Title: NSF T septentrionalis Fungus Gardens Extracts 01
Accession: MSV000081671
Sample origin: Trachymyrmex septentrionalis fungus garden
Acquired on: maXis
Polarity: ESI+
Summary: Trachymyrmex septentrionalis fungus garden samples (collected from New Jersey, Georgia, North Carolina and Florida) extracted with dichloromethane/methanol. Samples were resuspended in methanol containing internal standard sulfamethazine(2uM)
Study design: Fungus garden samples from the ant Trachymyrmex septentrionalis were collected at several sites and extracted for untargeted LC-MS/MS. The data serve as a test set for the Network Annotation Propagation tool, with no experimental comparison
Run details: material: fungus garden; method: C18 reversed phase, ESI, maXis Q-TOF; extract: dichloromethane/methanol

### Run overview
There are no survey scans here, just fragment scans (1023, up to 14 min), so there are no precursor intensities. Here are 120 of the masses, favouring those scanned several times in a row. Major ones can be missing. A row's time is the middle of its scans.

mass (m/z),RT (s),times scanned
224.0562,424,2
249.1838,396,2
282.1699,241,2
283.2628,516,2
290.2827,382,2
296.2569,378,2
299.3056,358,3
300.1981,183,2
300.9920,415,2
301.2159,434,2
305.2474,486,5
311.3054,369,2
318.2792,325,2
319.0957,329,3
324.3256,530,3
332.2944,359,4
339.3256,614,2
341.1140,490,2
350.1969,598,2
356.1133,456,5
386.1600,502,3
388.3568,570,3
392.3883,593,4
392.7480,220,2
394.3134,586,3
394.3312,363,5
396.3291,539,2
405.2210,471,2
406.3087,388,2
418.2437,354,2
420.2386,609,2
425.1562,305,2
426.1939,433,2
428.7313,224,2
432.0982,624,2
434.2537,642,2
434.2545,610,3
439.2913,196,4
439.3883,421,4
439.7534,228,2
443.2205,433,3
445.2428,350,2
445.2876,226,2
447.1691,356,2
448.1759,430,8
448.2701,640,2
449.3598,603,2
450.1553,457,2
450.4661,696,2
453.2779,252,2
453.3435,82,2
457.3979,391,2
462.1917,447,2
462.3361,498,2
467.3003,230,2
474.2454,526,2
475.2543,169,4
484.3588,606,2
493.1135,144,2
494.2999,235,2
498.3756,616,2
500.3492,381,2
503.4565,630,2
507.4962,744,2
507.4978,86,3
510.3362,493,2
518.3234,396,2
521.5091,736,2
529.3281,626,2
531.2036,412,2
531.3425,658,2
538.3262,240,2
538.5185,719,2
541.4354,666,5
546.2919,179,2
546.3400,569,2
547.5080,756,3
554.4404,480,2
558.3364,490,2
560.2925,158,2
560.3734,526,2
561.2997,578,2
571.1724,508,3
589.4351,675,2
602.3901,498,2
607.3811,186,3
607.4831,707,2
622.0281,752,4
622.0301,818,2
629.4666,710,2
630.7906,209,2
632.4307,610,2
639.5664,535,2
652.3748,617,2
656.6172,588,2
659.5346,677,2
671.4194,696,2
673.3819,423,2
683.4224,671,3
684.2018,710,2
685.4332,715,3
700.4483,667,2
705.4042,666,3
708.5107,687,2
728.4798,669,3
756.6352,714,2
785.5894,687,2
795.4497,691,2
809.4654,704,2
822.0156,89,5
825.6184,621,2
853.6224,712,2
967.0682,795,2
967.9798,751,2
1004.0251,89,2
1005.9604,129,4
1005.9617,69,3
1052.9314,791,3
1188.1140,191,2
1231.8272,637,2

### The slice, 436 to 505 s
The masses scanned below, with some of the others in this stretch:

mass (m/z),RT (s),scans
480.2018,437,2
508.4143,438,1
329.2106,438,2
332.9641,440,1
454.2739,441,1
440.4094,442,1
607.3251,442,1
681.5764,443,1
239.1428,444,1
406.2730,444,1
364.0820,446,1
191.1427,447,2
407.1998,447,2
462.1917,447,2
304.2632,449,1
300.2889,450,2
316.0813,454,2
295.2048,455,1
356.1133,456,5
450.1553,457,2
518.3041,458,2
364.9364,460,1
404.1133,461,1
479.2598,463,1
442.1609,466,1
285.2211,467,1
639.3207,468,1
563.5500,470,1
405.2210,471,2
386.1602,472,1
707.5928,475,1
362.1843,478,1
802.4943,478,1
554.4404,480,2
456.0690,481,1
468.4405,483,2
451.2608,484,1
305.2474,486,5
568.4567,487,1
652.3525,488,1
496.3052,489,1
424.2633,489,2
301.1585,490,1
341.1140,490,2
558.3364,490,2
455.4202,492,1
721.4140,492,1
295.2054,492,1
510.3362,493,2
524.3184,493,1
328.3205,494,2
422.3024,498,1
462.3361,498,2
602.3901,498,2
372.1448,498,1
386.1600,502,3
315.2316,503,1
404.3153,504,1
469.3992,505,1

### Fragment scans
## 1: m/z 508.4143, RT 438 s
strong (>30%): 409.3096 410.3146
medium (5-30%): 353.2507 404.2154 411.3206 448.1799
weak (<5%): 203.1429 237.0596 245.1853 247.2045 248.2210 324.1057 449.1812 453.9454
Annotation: Best ion formula, uncertain: C34H54NO2+.
Peak formulas, by exact mass:
  203.1429 = C14H19O+
  409.3096 = C28H41O2+ loss of C6H13N

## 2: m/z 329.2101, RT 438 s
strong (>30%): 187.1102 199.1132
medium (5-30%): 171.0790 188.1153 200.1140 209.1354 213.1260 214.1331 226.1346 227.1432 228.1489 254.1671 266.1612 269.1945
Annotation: Best ion formula, uncertain: C21H29O3+. This scan alone may not settle the call.

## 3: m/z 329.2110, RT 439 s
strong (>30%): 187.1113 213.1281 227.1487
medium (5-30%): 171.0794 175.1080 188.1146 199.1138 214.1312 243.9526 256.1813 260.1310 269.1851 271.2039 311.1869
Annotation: C21H29O3+; most likely C21H28O3 as [M+H]+. No structure assigned.
Chance of each structure for C21H28O3 [M+H]+:
  methyl 7-oxodehydroabietate, COC(=O)C1(C)CCCC2(C)c3ccc(C(C)C)cc3C(=O)CC12 37%
  C=C1C(=O)C23CCC4C(C)(C(=O)OC)CCCC4(C)C2=CCC1C3 9%
  COC(=O)C1(C)CCCC2(C)c3cc(O)c(C(C)C)cc3C=CC12 4%
  CCC1(C(=O)O)CCCC2(C)c3ccc(C(C)C)cc3C(=O)CC12 4%
  something else 46%
Peak formulas, by exact mass:
  171.0794 = C12H11O+ loss of C9H18O2
  187.1113 = C13H15O+ loss of C8H14O2
  213.1281 = C15H17O+ loss of C6H12O2

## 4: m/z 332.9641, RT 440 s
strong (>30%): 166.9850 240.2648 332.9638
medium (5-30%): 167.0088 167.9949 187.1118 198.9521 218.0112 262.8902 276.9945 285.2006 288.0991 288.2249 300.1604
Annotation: Likely inorganic or metal-containing ion. This scan alone may not settle the call.

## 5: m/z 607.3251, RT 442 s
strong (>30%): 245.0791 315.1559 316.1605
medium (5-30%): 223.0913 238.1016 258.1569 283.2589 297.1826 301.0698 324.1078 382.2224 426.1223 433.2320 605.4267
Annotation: Best ion formula, uncertain: C34H48NaO8+. This scan alone may not settle the call.
Peak formulas, by exact mass:
  245.0791 = C12H14NaO4+
  297.1826 = C18H26NaO2+
  301.0698 = C16H13O6+
  315.1559 = C17H24NaO4+

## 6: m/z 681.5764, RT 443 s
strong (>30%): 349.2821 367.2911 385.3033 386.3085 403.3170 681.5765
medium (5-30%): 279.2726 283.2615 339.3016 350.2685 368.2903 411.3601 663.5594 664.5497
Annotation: Best ion formula, uncertain: C40H77N2O6+. This scan alone may not settle the call.

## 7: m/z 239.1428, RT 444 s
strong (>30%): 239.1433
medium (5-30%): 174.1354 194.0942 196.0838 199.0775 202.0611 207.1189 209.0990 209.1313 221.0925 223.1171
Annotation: Best ion formula, uncertain: C17H19O+. May be an in-source fragment.

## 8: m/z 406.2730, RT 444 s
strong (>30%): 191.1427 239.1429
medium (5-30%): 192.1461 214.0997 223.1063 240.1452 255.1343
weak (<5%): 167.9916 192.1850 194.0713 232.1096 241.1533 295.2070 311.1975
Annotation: Best ion formula, uncertain: C27H36NO2+. This scan alone may not settle the call.
Peak formulas, by exact mass:
  191.1427 = C13H19O+
  239.1429 = C17H19O+ loss of C10H17NO

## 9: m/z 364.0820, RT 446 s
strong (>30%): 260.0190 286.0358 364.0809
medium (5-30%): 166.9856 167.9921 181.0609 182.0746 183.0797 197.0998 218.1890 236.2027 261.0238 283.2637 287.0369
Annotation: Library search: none. No formula scored well. Precursor loses C6H6 to 286.0358.

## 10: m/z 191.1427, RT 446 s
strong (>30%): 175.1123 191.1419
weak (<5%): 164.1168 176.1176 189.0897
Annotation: Composition C13H19O+; not identified further.
Peak formulas, by exact mass:
  175.1123 = C12H15O+ loss of CH4
  191.1419 = C13H19O+ (precursor)

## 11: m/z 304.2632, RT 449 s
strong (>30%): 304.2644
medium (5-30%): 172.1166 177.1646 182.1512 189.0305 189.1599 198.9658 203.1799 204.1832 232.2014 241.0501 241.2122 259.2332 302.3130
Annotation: Best ion formula, uncertain: C20H34NO+.

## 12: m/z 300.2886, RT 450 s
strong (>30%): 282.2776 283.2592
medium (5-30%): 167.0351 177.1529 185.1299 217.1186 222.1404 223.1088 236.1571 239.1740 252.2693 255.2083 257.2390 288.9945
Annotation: Composition C18H38NO2+; not identified further.

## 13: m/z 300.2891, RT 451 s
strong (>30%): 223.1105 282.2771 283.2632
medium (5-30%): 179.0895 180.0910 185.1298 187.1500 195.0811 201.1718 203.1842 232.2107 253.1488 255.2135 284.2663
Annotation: Composition C18H38NO2+; not identified further.

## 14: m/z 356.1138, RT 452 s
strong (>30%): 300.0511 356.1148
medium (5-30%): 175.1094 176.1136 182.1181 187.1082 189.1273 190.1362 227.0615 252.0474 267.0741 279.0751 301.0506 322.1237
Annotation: C20H22NOS2+; most likely C20H21NOS2 as [M+H]+. No structure assigned. This scan alone may not settle the call.
Peak formulas, by exact mass:
  189.1273 = C13H17O+ loss of C7H5NS2
  252.0474 = C15H10NOS+ loss of C5H12S
  300.0511 = C16H14NOS2+ loss of C4H8
  356.1148 = C20H22NOS2+ (precursor)

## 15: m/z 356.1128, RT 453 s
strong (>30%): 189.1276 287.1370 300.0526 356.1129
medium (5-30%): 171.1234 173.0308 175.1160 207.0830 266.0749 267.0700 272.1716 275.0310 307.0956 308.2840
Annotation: Best ion formula, uncertain: C20H22NOS2+. This scan alone may not settle the call.

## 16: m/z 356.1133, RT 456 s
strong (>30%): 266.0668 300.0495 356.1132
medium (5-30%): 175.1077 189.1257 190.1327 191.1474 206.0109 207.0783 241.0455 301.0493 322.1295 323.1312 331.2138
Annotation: Best ion formula, uncertain: C20H22NOS2+. This scan alone may not settle the call.

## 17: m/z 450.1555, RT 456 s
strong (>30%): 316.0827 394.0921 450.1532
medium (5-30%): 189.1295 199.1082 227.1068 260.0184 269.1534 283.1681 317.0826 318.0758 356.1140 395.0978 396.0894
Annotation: Best ion formula, uncertain: C26H28NO2S2+.
Peak formulas, by exact mass:
  227.1068 = C15H15O2+
  260.0184 = C13H10NOS2+ loss of C13H18O
  269.1534 = C18H21O2+ loss of C8H7NS2
  283.1681 = C19H23O2+ loss of C7H5NS2
  316.0827 = C17H18NOS2+ loss of C9H10O
  356.1140 = C20H22NOS2+ loss of C6H6O
  394.0921 = C22H20NO2S2+ loss of C4H8
  450.1532 = C26H28NO2S2+ (precursor)

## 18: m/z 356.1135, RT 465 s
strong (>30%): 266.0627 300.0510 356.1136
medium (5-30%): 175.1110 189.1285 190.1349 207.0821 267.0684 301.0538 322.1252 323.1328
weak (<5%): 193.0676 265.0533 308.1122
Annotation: C20H22NOS2+; most likely C20H21NOS2 as [M+H]+. No structure assigned.
Peak formulas, by exact mass:
  175.1110 = C12H15O+ loss of C8H7NS2
  190.1349 = C13H18O+•
  193.0676 = C11H13OS+ loss of C9H9NS
  266.0627 = C16H12NOS+ loss of C4H10S
  300.0510 = C16H14NOS2+ loss of C4H8
  322.1252 = C20H20NOS+ loss of H2S
  323.1328 = C20H21NOS+•
  356.1136 = C20H22NOS2+ (precursor)

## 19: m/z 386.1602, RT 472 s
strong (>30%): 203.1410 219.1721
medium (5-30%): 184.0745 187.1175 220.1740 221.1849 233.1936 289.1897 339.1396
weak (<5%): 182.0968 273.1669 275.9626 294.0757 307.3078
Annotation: Best ion formula, uncertain: C22H28NOS2+. This scan alone may not settle the call. Much of the strong signal is not assigned to this ion.

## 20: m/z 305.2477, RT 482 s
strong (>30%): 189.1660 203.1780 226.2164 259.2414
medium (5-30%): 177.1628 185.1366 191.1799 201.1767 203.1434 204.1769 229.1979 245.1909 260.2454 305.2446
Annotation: C20H33O2+; most likely C20H32O2 as [M+H]+. No structure assigned.

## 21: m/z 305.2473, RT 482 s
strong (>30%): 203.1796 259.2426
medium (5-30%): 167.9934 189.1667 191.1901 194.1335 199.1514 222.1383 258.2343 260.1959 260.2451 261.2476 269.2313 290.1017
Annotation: C20H33O2+; most likely C20H32O2 as [M+H]+. No structure assigned.
Chance of each structure for C20H32O2 [M+H]+:
  8(14)-Abietenic acid, CC(C)C1C=C2CCC3C(C)(C(=O)O)CCCC3(C)C2CC1 13%
  8-Abietenic acid, CC(C)C1CCC2=C(CCC3C(C)(C(=O)O)CCCC23C)C1 6%
  something else 81%
Peak formulas, by exact mass:
  203.1796 = C15H23+ loss of C5H10O2
  258.2343 = C19H30+•
  259.2426 = C19H31+ loss of CH2O2

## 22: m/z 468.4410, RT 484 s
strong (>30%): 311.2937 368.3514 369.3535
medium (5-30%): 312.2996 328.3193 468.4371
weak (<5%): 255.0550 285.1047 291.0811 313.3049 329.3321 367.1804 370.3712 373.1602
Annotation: Composition C29H58NO3+; not identified further. This scan alone may not settle the call.
Peak formulas, by exact mass:
  311.2937 = C20H39O2+ loss of C9H19NO
  328.3193 = C20H42NO2+ loss of C9H16O
  368.3514 = C23H46NO2+ loss of C6H12O
  468.4371 = C29H58NO3+ (precursor)

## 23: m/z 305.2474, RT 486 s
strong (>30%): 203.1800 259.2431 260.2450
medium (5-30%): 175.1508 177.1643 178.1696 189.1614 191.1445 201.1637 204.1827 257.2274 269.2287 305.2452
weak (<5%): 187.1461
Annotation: Composition C20H33O2+; not identified further. This scan alone may not settle the call.

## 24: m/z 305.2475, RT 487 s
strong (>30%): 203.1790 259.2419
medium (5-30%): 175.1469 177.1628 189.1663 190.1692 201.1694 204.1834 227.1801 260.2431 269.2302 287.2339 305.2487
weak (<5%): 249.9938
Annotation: Composition C20H33O2+; not identified further. This scan alone may not settle the call.
Chance of each structure for C20H32O2 [M+H]+:
  8(14)-Abietenic acid, CC(C)C1C=C2CCC3C(C)(C(=O)O)CCCC3(C)C2CC1 12%
  8-Abietenic acid, CC(C)C1CCC2=C(CCC3C(C)(C(=O)O)CCCC23C)C1 6%
  CCC1(C)C=C2CCC3C(C)(C(=O)O)CCCC3(C)C2CC1 4%
  something else 78%
Peak formulas, by exact mass:
  177.1628 = C13H21+ loss of C7H12O2
  203.1790 = C15H23+ loss of C5H10O2
  227.1801 = C17H23+
  259.2419 = C19H31+ loss of CH2O2
  305.2487 = C20H33O2+ (precursor)

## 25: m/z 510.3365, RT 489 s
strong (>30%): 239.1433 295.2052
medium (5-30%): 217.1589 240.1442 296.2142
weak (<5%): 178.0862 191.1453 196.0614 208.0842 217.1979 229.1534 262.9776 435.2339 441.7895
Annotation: C35H44NO2+; most likely C35H40O2 as [M+NH4]+. No structure assigned.
Peak formulas, by exact mass:
  217.1589 = C15H21O+
  239.1433 = C17H19O+
  295.2052 = C21H27O+

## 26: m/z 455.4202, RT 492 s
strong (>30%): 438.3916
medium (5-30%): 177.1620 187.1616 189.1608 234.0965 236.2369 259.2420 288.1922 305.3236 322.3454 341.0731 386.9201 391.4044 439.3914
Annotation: Best ion formula, uncertain: C27H55N2O3+.
Peak formulas, by exact mass:
  236.2369 = C16H30N+
  322.3454 = C22H44N+ loss of C5H11NO3
  391.4044 = C26H51N2+ loss of CH2O2 + H2O
  438.3916 = C27H52NO3+ loss of NH3

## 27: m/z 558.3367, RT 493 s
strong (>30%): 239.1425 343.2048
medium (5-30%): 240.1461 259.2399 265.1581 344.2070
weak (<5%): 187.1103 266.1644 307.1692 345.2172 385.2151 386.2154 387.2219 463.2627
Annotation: Best ion formula, uncertain: C39H44NO2+.
Peak formulas, by exact mass:
  239.1425 = C17H19O+
  265.1581 = C19H21O+
  343.2048 = C25H27O+

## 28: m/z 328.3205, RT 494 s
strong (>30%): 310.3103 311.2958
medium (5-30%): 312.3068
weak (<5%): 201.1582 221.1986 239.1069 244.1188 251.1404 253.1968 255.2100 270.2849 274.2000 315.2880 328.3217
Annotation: Composition C20H42NO2+; not identified further. This scan alone may not settle the call.

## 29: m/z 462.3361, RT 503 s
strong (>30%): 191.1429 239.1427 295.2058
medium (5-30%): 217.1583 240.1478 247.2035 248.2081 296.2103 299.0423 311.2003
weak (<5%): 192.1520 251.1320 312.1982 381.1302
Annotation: C31H44NO2+; most likely C31H40O2 as [M+NH4]+. No structure assigned.
Peak formulas, by exact mass:
  191.1429 = C13H19O+
  217.1583 = C15H21O+
  239.1427 = C17H19O+
  295.2058 = C21H27O+ loss of C10H17NO
  311.2003 = C21H27O2+ loss of C10H17N

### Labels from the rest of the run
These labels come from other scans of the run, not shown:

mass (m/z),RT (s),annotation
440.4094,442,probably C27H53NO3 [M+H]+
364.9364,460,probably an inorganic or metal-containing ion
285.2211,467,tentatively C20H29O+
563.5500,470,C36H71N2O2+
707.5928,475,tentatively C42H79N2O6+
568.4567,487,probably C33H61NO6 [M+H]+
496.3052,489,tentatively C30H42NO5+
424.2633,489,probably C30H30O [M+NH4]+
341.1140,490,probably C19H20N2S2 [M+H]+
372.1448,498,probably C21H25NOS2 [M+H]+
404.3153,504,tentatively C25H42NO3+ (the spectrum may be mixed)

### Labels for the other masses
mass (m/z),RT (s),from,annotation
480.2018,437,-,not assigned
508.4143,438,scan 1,tentatively C34H54NO2+
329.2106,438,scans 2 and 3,probably C21H28O3 [M+H]+
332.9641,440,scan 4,probably an inorganic or metal-containing ion
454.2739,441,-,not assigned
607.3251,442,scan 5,tentatively C34H48NaO8+
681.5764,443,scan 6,tentatively C40H77N2O6+
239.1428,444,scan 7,tentatively C17H19O+
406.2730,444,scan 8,tentatively C27H36NO2+
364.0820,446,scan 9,not assigned
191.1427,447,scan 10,C13H19O+
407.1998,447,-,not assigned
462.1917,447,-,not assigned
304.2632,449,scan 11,tentatively C20H34NO+
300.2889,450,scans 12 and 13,probably C18H38NO2+
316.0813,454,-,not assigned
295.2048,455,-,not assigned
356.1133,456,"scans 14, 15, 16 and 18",probably C20H21NOS2 [M+H]+
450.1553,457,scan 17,tentatively C26H28NO2S2+
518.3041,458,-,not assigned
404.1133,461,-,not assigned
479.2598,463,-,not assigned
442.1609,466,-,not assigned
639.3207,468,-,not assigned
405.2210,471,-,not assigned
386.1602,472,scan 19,tentatively C22H28NOS2+ (the spectrum may be mixed)
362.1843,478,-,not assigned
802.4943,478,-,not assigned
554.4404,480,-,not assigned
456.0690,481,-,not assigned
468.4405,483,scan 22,probably C29H58NO3+
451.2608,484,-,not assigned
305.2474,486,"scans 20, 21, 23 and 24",probably C20H32O2 [M+H]+
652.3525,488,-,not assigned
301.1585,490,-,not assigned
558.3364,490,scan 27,tentatively C39H44NO2+
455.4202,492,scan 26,tentatively C27H55N2O3+
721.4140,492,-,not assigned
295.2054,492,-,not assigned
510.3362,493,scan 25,probably C35H40O2 [M+NH4]+
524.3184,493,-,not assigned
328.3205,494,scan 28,probably C20H42NO2+
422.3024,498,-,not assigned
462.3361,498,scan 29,probably C31H40O2 [M+NH4]+
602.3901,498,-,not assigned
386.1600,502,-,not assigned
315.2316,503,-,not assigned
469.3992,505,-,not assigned